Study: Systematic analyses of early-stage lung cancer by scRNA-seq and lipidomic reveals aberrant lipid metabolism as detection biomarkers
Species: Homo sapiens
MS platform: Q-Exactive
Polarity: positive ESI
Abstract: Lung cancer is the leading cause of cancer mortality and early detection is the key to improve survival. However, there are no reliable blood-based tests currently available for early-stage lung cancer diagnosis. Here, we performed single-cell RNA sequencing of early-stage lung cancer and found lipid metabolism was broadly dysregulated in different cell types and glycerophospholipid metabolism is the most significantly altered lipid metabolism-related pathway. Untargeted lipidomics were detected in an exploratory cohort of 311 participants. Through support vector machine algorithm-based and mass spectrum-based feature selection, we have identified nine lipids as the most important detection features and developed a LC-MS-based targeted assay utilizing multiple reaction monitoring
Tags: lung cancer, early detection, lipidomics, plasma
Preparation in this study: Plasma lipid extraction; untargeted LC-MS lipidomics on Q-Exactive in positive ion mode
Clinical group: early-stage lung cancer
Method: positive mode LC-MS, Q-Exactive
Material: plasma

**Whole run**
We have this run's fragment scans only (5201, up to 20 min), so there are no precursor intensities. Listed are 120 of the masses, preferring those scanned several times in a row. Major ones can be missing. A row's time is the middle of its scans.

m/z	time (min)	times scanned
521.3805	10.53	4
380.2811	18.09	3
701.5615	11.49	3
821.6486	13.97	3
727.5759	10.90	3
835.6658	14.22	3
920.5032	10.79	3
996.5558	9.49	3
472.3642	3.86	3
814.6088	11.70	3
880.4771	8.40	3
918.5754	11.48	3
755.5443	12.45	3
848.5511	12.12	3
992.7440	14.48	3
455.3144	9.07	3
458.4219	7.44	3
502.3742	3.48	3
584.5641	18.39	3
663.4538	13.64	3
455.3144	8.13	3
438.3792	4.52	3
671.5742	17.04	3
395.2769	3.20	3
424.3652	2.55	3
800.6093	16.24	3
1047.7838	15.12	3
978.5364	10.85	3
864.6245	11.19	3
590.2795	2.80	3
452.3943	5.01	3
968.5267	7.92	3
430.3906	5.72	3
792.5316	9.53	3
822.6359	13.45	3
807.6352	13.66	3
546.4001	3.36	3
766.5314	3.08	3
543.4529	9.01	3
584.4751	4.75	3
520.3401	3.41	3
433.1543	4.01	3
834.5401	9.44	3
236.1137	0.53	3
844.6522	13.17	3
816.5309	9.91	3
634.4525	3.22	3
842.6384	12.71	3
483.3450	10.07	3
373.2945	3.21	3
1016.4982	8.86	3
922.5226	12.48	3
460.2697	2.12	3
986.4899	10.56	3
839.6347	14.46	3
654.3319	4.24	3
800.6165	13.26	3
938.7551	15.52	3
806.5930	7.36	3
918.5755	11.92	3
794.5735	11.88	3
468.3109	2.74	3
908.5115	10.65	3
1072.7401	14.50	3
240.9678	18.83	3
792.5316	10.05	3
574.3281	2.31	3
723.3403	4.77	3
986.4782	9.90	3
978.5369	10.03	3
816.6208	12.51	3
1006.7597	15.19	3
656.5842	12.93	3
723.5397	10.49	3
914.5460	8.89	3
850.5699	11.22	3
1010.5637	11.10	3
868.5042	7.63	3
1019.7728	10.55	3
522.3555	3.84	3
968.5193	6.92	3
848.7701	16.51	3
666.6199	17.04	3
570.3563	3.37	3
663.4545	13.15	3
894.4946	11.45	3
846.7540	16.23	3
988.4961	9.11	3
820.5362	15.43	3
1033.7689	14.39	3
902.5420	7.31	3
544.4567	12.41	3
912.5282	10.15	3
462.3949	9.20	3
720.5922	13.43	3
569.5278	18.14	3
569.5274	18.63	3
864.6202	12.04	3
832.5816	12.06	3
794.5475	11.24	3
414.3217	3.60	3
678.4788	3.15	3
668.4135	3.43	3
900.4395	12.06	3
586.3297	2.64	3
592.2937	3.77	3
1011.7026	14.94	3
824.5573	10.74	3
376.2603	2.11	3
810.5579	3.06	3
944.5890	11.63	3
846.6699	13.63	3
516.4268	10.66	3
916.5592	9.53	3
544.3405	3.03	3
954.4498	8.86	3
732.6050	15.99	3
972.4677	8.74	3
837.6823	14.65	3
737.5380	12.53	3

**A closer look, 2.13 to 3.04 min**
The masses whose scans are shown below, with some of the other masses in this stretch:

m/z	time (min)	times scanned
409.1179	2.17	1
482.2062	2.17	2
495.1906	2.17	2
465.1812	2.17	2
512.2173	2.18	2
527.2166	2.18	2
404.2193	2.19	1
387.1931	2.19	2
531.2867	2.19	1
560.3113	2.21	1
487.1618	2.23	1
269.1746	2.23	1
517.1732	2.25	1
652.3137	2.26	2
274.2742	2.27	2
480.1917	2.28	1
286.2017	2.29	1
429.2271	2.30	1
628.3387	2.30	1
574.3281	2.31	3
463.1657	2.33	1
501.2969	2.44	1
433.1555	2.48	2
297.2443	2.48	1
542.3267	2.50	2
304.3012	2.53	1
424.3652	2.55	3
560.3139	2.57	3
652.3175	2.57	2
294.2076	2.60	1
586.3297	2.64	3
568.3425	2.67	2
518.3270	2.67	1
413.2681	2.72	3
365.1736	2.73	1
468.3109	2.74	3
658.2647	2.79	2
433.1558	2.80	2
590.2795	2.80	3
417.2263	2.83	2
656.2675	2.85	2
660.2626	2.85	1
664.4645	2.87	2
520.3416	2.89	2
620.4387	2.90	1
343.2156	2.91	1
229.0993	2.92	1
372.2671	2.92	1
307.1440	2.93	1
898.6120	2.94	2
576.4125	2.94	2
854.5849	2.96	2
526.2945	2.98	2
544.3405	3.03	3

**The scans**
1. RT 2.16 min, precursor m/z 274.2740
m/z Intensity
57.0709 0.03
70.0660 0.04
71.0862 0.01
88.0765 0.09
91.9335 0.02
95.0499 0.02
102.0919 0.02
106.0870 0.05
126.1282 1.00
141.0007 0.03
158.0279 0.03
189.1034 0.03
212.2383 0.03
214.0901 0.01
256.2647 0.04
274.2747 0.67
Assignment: [M+H]+ of C16H35NO2; probably Lauryldiethanolamine, CCCCCCCCCCCCN(CCO)CCO or a near isomer. Estimated probability 0.81.
Peak assignments: 274.2747 precursor; 256.2647 C16H34NO+ (loss of H2O); 126.1282 C8H16N+; 106.0870 C4H12NO2+; 88.0765 C4H10NO+; 70.0660 C4H8N+

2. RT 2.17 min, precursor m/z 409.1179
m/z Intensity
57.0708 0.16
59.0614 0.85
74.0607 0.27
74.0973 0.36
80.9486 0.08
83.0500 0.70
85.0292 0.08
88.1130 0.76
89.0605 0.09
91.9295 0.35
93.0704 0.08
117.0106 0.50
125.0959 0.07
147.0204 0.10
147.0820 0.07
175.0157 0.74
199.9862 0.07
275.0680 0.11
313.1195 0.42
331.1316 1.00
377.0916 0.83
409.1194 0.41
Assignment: Precursor loses CH4O to 377.0916. Fragments with one fitting formula: 93.0704 C7H9+, 89.0605 C4H9O2+, 88.1130 C5H14N+, 85.0292 C4H5O2+, 74.0973 C4H12N+, 74.0607 C3H8NO+, 59.0614 C2H7N2+, 57.0708 C4H9+. No confident formula. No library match.

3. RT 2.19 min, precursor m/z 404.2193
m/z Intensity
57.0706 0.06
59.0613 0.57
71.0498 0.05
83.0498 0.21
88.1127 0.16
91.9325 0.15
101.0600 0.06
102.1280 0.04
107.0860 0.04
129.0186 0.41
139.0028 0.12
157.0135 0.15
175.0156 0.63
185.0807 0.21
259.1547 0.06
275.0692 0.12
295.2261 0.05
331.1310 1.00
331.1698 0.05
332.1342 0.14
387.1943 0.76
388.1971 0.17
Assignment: Tentative composition C21H30N3O5+. Another ion of the same compound would help confirm this. Estimated probability 0.53.
Peak assignments: 387.1943 C21H27N2O5+ (loss of NH3); 331.1310 C17H19N2O5+ (loss of C4H11N); 275.0692 C13H11N2O5+; 259.1547 C13H23O5+; 157.0135 C6H5O5+; 129.0186 C5H5O4+; 101.0600 C5H9O2+; 88.1127 C5H14N+; 83.0498 C5H7O+; 71.0498 C4H7O+; 59.0613 C2H7N2+; 57.0706 C4H9+

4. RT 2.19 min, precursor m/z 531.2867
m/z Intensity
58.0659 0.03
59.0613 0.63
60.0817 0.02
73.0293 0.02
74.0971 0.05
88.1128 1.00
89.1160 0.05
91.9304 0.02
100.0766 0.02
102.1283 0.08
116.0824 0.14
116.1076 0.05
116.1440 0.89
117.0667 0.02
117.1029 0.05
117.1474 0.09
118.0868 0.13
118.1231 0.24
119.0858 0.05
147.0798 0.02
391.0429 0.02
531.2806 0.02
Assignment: Fragments with one fitting formula: 119.0858 C9H11+, 118.1231 C6H16NO+, 118.0868 C5H12NO2+, 116.1440 C7H18N+, 102.1283 C6H16N+, 88.1128 C5H14N+, 74.0971 C4H12N+, 59.0613 C2H7N2+. No confident formula. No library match.

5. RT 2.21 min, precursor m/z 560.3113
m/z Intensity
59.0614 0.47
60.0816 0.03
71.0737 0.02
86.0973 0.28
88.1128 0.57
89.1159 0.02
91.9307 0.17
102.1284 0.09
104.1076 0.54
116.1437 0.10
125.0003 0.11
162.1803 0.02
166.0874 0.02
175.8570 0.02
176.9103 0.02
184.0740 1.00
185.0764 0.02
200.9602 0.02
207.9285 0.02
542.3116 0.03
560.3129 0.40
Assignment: Tentatively the lipid LPC 18:1 (C26H52NO7P, [M+K]+). Estimated probability 0.50.
Peak assignments: 560.3129 precursor; 116.1437 C7H18N+; 104.1076 C5H14NO+; 102.1284 C6H16N+; 88.1128 C5H14N+; 86.0973 C5H12N+

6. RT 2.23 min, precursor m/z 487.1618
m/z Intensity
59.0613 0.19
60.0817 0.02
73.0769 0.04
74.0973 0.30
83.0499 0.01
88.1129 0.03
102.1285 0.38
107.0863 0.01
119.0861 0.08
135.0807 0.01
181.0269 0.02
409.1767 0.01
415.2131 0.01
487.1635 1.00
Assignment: Tentative composition C20H34NaO8P2+. Another ion of the same compound would help confirm this.

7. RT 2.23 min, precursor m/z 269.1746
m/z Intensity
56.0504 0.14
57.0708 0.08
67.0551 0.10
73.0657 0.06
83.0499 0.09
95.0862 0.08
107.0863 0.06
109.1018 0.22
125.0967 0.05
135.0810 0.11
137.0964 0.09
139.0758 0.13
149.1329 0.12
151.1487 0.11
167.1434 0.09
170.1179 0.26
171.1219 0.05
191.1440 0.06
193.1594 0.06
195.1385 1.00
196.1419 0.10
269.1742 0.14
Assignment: Ion C15H25O4+, likely [M+H]+ of C15H24O4; structure open. Estimated probability 0.88.
Peak assignments: 269.1742 precursor; 195.1385 C12H19O2+ (loss of C3H6O2); 193.1594 C13H21O+ (loss of C2H4O3); 191.1440 C13H19O+ (loss of C2H6O3); 167.1434 C11H19O+; 151.1487 C11H19+; 149.1329 C11H17+; 139.0758 C8H11O2+; 137.0964 C9H13O+; 135.0810 C9H11O+; 125.0967 C8H13O+; 109.1018 C8H13+; 107.0863 C8H11+; 95.0862 C7H11+; 83.0499 C5H7O+; 73.0657 C4H9O+; 67.0551 C5H7+; 57.0708 C4H9+

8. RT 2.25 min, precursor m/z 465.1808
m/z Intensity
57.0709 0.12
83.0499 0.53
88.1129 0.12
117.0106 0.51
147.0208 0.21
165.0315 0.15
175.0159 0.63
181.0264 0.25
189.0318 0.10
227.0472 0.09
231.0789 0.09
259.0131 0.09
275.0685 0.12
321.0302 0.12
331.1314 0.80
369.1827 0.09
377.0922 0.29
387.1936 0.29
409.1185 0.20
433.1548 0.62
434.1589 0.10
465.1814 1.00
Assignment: Tentative composition C20H35O8P2+. Another ion of the same compound would help confirm this. Estimated probability 0.70.
Peak assignments: 465.1814 precursor; 433.1548 C19H31O7P2+ (loss of CH4O); 409.1185 C16H27O8P2+ (loss of C4H8); 377.0922 C15H23O7P2+ (loss of C5H12O); 369.1827 C19H30O5P+ (loss of CH5O3P); 321.0302 C11H15O7P2+; 259.0131 C6H13O7P2+; 231.0789 C10H16O4P+; 227.0472 C10H12O4P+; 189.0318 C7H10O4P+; 181.0264 C5H10O5P+; 175.0159 C6H8O4P+; 165.0315 C5H10O4P+; 147.0208 C5H8O3P+; 83.0499 C5H7O+; 57.0709 C4H9+

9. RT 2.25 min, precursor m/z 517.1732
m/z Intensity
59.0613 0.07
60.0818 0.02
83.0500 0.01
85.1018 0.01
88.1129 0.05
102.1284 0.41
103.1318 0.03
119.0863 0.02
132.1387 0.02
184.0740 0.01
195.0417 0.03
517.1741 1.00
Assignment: Fragments with one fitting formula: 102.1284 C6H16N+, 88.1129 C5H14N+, 60.0818 C3H10N+, 59.0613 C2H7N2+. No confident formula. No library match.

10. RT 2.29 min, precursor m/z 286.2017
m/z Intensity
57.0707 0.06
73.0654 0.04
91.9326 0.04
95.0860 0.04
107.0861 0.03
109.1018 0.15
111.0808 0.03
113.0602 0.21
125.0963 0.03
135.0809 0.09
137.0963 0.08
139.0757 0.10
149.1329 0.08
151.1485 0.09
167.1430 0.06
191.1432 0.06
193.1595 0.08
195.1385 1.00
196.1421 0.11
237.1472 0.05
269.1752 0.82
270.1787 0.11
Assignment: Elutes with scan 7, and the two masses fit one molecule, C15H24O4, as [M+H]+ there and [M+NH4]+ here. So this ion is probably C15H28NO4+.
Peak assignments: 269.1752 C15H25O4+ (loss of NH3); 195.1385 C12H19O2+ (loss of C3H9NO2); 193.1595 C13H21O+ (loss of C2H7NO3); 191.1432 C13H19O+; 167.1430 C11H19O+; 151.1485 C11H19+; 149.1329 C11H17+; 139.0757 C8H11O2+; 137.0963 C9H13O+; 135.0809 C9H11O+; 113.0602 C6H9O2+; 109.1018 C8H13+; 95.0860 C7H11+; 57.0707 C4H9+

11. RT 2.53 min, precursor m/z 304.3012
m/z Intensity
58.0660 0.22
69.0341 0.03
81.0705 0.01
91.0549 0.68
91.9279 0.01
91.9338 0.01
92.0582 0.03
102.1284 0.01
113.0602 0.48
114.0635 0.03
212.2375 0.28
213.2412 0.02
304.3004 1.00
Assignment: Benzododecinium, CCCCCCCCCCCC[N+](C)(C)Cc1ccccc1 or a close isomer (C21H38N, [M]+). Estimated probability 0.99. Class: Benzene and substituted derivatives.
Peak assignments: 304.3004 precursor; 212.2375 C14H30N+ (loss of C7H8); 91.0549 C7H7+; 58.0660 C3H8N+

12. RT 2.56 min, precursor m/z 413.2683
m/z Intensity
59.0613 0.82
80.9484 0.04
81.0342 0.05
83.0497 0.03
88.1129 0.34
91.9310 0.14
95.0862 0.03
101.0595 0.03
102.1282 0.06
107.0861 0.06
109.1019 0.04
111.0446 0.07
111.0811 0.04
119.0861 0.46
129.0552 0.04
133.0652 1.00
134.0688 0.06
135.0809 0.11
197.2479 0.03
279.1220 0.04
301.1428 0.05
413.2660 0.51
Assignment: [M+Na]+ of C24H38O4; a weak lead is 7alpha-hydroxy-3-oxo-5beta-cholan-24-oate, CC(CCC(=O)O)C1CCC2C3C(O)CC4CC(=O)CCC4(C)C3CCC12C or something close to it. This scan alone may not settle the call. Estimated probability 0.51.
Peak assignments: 413.2660 precursor; 301.1428 C16H22NaO4+; 135.0809 C9H11O+; 133.0652 C9H9O+; 129.0552 C6H9O3+; 119.0861 C9H11+; 111.0446 C6H7O2+; 107.0861 C8H11+; 81.0342 C5H5O+
Chance of each structure for C24H38O4 [M+Na]+: 7alpha-hydroxy-3-oxo-5beta-cholan-24-oate, CC(CCC(=O)O)C1CCC2C3C(O)CC4CC(=O)CCC4(C)C3CCC12C 0.19; CC(CCC(=O)O)C1CCC2C3CC(=O)C4CC(O)CCC4(C)C3CCC12C 0.12; Apocholic acid, CC(CCC(=O)O)C1CCC2=C3CCC4CC(O)CCC4(C)C3CC(O)C21C 0.10; 3beta-Hydroxy-11-oxo-5beta-cholan-24-oic Acid, CC(CCC(=O)O)C1CCC2C3CCC4CC(O)CCC4(C)C3C(=O)CC12C 0.05; none of these 0.54

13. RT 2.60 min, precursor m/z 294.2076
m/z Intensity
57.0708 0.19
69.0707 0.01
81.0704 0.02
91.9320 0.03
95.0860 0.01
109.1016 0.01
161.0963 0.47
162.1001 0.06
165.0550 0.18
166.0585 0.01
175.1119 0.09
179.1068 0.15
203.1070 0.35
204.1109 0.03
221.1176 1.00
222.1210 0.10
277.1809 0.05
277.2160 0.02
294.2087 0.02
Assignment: Ion formula C17H28NO3+; adduct and structure open. Estimated probability 1.00. Class: Benzene and substituted derivatives.
Peak assignments: 294.2087 precursor; 277.1809 C17H25O3+ (loss of NH3); 221.1176 C13H17O3+ (loss of C4H11N); 179.1068 C11H15O2+; 175.1119 C12H15O+; 165.0550 C9H9O3+; 161.0963 C11H13O+; 57.0708 C4H9+

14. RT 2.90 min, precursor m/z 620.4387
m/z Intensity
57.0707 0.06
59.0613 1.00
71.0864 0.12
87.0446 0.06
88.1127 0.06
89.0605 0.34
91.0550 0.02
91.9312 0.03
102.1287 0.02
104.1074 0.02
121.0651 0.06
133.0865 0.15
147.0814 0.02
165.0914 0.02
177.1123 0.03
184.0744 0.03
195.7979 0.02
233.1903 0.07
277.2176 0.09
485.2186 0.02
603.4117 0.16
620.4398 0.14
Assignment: Ion formula C32H62NO10+; adduct and structure open. Some main peaks are unassigned, so the spectrum may be mixed.

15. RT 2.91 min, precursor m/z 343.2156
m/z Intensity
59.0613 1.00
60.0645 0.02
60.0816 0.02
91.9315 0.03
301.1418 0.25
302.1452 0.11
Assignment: Fragments with one fitting formula: 59.0613 C2H7N2+. Candidate ion formulas, none certain: C24H27N2+, score 0.18. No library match.

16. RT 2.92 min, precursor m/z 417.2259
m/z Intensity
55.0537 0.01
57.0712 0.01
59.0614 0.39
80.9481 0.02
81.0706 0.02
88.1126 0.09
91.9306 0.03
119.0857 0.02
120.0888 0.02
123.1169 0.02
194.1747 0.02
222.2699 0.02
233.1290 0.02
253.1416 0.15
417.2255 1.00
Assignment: Fragments with one fitting formula: 119.0857 C9H11+, 88.1126 C5H14N+, 81.0706 C6H9+, 59.0614 C2H7N2+. No confident formula. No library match.

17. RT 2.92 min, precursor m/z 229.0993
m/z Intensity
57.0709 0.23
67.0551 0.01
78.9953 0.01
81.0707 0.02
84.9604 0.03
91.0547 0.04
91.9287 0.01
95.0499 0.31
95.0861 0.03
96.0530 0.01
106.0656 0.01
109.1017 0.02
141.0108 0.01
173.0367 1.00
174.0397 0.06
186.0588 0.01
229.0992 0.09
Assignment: Ion C11H18O3P+, likely [M+H]+ of C11H17O3P; structure open. Estimated probability 0.85. Class: Benzene and substituted derivatives.
Peak assignments: 229.0992 precursor; 173.0367 C7H10O3P+ (loss of C4H8); 91.0547 C7H7+; 57.0709 C4H9+
Chance of each structure for C11H17O3P [M+H]+: (4-tert-butylphenoxy)-methylphosphinic acid, CC(C)(C)c1ccc(OP(C)(=O)O)cc1 0.10; [butoxy(methyl)phosphoryl]oxybenzene, CCCCOP(C)(=O)Oc1ccccc1 0.05; none of these 0.85

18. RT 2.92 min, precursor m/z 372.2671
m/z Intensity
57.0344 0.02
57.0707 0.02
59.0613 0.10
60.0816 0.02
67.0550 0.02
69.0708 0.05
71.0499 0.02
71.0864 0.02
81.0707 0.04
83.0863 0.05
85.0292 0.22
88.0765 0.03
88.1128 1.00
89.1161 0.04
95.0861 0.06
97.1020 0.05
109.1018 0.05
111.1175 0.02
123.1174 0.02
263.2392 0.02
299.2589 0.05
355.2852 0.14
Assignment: Fragments with one fitting formula: 95.0861 C7H11+, 88.1128 C5H14N+, 85.0292 C4H5O2+, 59.0613 C2H7N2+. No confident formula. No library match.

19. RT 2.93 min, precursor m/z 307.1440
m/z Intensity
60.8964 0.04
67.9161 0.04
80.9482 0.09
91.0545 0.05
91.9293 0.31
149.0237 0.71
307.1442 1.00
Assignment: Ion formula C15H25NaO3P+; adduct and structure open. Another ion of the same compound would help confirm this.

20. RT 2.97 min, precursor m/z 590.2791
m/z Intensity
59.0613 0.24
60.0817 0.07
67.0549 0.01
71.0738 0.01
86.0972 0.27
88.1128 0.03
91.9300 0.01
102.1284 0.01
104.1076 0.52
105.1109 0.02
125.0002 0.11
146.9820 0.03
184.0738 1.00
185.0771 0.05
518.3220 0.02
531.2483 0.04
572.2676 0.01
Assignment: Fragments with one fitting formula: 104.1076 C5H14NO+, 86.0972 C5H12N+, 60.0817 C3H10N+, 59.0613 C2H7N2+. No confident formula. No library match.

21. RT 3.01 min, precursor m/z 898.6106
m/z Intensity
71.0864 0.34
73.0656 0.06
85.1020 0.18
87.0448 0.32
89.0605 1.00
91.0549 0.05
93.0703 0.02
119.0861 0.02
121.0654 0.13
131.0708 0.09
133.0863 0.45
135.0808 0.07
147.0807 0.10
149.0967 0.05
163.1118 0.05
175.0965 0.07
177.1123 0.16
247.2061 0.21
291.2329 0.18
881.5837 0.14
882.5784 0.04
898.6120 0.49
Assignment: [M+NH4]+ of C45H84O16; a weak lead is CCCCCCCCCc1ccc(OCCOCCOCCOCCOCCOCCOCCOCCOCCOCCOCCOCCOCCOCCOCCO)cc1 or something close to it. Estimated probability 0.52.
Peak assignments: 898.6120 precursor; 882.5784 C44H84NO16+ (loss of CH4); 881.5837 C45H85O16+ (loss of NH3); 291.2329 C19H31O2+; 247.2061 C17H27O+; 177.1123 C8H17O4+; 175.0965 C8H15O4+; 163.1118 C11H15O+; 149.0967 C10H13O+; 147.0807 C10H11O+; 135.0808 C9H11O+; 133.0863 C6H13O3+; 131.0708 C6H11O3+; 121.0654 C8H9O+; 91.0549 C7H7+; 89.0605 C4H9O2+; 87.0448 C4H7O2+; 85.1020 C6H13+; 73.0656 C4H9O+; 71.0864 C5H11+
Chance of each structure for C45H84O16 [M+NH4]+: CCCCCCCCCc1ccc(OCCOCCOCCOCCOCCOCCOCCOCCOCCOCCOCCOCCOCCOCCOCCO)cc1 0.39; CCC(C)CCC(CC)c1ccc(OCCOCCOCCOCCOCCOCCOCCOCCOCCOCCOCCOCCOCCOCCOCCO)cc1 0.04; none of these 0.57

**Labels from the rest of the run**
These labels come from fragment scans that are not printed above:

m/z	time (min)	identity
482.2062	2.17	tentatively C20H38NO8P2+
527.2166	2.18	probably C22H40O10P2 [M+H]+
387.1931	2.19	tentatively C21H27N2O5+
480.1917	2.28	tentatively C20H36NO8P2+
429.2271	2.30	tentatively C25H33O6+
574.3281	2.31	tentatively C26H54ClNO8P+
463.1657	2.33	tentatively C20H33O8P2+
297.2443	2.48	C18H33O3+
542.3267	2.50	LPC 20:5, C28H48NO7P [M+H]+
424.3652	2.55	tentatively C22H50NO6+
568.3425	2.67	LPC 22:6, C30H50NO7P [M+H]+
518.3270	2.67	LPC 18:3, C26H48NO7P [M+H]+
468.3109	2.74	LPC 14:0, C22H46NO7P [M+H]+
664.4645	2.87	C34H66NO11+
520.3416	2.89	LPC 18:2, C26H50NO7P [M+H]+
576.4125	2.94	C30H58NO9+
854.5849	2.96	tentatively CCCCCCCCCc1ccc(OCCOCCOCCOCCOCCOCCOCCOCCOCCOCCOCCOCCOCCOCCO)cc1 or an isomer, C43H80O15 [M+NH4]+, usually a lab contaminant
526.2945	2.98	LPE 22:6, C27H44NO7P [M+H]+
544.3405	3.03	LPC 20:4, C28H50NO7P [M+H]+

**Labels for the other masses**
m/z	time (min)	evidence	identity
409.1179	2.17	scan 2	not assigned
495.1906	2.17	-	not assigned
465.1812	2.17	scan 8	tentatively C20H35O8P2+
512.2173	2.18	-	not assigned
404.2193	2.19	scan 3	tentatively C21H30N3O5+
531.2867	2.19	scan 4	not assigned
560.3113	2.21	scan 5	tentatively LPC 18:1, C26H52NO7P [M+K]+
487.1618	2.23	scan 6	tentatively C20H34NaO8P2+
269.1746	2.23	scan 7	probably C15H24O4 [M+H]+
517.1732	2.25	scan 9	not assigned
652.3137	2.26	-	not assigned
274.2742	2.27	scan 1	likely Lauryldiethanolamine or an isomer, C16H35NO2 [M+H]+, usually a lab contaminant
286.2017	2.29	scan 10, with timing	probably [M+NH4]+ of the molecule that gives 269.1746 (C15H24O4)
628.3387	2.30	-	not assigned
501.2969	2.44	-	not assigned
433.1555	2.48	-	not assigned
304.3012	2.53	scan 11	Benzododecinium or an isomer, C21H38N [M]+, usually a lab contaminant
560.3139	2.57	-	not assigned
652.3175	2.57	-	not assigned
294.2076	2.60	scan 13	C17H28NO3+
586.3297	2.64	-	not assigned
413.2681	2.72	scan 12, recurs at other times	tentatively 7alpha-hydroxy-3-oxo-5beta-cholan-24-oate or an isomer, C24H38O4 [M+Na]+ (perhaps background, or a peak's tail)
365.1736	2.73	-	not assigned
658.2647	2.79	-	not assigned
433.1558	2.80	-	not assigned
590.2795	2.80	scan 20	not assigned
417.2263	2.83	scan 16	not assigned
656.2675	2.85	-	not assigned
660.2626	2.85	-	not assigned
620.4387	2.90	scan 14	probably C32H62NO10+ (the spectrum may be mixed)
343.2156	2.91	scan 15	not assigned
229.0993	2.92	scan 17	probably C11H17O3P [M+H]+
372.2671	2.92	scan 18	not assigned
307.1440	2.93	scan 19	probably C15H25NaO3P+
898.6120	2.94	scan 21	tentatively CCCCCCCCCc1ccc(OCCOCCOCCOCCOCCOCCOCCOCCOCCOCCOCCOCCOCCOCCOCCO)cc1 or an isomer, C45H84O16 [M+NH4]+, usually a lab contaminant

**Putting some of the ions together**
- At 2.23 min, 2 masses probably come from one molecule, C15H24O4: 269.1746 [M+H]+ and 286.2017 [M+NH4]+.